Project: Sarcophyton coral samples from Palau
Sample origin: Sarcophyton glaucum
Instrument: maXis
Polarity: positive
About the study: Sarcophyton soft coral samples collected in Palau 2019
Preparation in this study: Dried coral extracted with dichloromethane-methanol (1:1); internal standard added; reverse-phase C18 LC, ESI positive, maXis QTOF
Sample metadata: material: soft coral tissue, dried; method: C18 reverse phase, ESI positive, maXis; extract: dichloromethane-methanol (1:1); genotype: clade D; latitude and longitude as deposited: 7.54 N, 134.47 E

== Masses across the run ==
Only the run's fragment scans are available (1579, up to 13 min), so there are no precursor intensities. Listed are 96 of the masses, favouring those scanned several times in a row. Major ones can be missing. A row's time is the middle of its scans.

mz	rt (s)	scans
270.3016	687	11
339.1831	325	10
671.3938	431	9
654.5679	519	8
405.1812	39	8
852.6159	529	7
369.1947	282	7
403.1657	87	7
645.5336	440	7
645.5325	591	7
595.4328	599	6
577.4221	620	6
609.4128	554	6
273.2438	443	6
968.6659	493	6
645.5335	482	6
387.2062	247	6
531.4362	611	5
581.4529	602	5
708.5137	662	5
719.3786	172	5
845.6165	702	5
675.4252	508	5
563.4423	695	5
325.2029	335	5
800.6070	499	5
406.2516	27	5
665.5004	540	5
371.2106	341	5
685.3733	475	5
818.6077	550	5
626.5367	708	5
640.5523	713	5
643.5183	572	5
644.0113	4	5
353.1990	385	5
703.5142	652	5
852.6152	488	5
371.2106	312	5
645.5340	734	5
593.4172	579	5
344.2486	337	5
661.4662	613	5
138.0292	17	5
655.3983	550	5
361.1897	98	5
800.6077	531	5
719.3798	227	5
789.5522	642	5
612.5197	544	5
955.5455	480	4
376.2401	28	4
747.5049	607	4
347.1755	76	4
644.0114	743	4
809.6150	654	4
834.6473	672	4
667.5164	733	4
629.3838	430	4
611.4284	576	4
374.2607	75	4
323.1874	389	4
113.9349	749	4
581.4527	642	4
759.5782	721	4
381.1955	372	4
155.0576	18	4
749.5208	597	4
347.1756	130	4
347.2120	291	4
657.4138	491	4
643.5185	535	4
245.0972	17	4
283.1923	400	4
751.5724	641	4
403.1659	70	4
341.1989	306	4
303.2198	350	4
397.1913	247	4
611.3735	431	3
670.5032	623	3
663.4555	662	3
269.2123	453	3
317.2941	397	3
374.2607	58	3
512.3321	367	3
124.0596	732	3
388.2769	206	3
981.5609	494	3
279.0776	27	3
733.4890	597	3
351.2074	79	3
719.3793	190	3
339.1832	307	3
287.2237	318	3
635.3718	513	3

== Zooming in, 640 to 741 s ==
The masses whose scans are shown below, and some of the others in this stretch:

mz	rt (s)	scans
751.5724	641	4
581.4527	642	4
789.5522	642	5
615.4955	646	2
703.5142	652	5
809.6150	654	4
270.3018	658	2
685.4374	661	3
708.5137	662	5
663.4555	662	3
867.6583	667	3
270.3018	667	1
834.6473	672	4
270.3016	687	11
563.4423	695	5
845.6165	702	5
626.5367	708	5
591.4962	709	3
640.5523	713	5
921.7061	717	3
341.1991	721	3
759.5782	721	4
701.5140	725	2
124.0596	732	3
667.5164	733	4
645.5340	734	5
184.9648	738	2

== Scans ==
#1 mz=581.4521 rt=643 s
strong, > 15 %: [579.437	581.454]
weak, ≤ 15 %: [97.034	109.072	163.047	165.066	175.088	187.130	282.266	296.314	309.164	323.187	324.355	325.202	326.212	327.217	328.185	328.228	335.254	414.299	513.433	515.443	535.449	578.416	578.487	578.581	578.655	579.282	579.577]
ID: Tentative formulas, best first: C33H61N2O6+, score 0.22. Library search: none.

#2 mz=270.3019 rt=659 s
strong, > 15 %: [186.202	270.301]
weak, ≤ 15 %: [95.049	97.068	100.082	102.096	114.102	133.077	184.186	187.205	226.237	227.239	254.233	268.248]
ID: Formula: undetermined. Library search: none.

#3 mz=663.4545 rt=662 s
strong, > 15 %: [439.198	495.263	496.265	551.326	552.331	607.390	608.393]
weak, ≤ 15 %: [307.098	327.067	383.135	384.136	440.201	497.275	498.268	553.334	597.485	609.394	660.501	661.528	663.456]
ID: Ion formula C42H64O4P+; adduct and structure open.

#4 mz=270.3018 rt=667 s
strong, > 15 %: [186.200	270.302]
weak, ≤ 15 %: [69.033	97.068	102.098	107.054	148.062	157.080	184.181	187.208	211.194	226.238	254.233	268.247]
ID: Small ions: 69.033 C4H5O+. Formula: undetermined. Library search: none.

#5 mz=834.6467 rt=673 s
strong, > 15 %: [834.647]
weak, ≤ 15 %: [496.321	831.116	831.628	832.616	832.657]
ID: Ion formula probably C47H89NNaO9+. Another ion of the same compound would help confirm this.

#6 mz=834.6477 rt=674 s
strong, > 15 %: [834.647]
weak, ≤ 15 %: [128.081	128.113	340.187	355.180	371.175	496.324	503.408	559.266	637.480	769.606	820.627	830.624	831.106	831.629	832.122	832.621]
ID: Ion formula probably C47H89NNaO9+. Another ion of the same compound would help confirm this.

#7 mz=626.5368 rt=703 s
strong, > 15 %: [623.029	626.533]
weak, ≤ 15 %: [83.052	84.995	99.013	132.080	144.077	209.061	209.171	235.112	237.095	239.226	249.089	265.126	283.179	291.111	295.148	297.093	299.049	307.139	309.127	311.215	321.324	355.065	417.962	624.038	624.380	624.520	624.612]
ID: Small ions: 144.077 C5H10N3O2+, 132.080 C9H10N+. Formula: undetermined. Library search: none.

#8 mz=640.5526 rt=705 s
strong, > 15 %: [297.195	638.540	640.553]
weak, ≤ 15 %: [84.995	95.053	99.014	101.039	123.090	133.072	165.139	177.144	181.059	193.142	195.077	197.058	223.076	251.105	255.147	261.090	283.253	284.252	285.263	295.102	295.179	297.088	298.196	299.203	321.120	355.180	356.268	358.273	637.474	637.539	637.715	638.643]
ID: Small ions: 165.139 C10H17N2+, 101.039 C8H5+. Formula: undetermined. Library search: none.

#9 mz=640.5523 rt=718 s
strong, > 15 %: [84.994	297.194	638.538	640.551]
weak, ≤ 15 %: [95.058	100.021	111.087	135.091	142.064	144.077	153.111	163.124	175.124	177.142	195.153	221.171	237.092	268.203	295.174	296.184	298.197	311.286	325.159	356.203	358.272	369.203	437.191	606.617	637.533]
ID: Small ions: 144.077 C5H10N3O2+, 135.091 C8H11N2+. Formula: undetermined. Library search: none.

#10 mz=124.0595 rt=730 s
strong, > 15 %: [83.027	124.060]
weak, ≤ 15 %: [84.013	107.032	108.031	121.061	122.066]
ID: Ion formula probably C2H7N5Na+. A better scan would help confirm this.

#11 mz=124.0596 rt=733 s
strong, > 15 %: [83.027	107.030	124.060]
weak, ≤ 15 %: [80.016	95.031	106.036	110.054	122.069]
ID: Ion formula probably C2H7N5Na+. A better scan would help confirm this.

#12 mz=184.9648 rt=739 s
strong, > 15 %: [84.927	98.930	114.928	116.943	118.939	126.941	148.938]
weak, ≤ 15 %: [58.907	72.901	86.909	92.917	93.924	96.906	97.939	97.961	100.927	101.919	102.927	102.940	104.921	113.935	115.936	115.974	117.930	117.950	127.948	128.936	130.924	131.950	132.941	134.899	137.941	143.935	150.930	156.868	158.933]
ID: Likely inorganic or metal-containing ion.

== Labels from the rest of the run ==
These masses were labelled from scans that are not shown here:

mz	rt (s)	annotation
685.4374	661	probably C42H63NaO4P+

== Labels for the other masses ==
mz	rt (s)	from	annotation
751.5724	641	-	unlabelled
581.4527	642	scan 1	unlabelled
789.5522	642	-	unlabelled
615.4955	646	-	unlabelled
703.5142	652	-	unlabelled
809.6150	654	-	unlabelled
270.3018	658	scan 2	unlabelled
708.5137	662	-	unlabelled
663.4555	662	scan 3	probably C42H64O4P+
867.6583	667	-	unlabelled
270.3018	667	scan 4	unlabelled
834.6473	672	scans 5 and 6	tentatively C47H89NNaO9+
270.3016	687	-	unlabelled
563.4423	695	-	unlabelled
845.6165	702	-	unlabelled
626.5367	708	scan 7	unlabelled
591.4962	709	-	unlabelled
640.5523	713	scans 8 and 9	unlabelled
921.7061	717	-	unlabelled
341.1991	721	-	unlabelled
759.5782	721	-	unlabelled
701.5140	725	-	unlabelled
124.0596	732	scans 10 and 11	tentatively C2H7N5Na+
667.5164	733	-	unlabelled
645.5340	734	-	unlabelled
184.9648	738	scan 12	probably an inorganic or metal-containing ion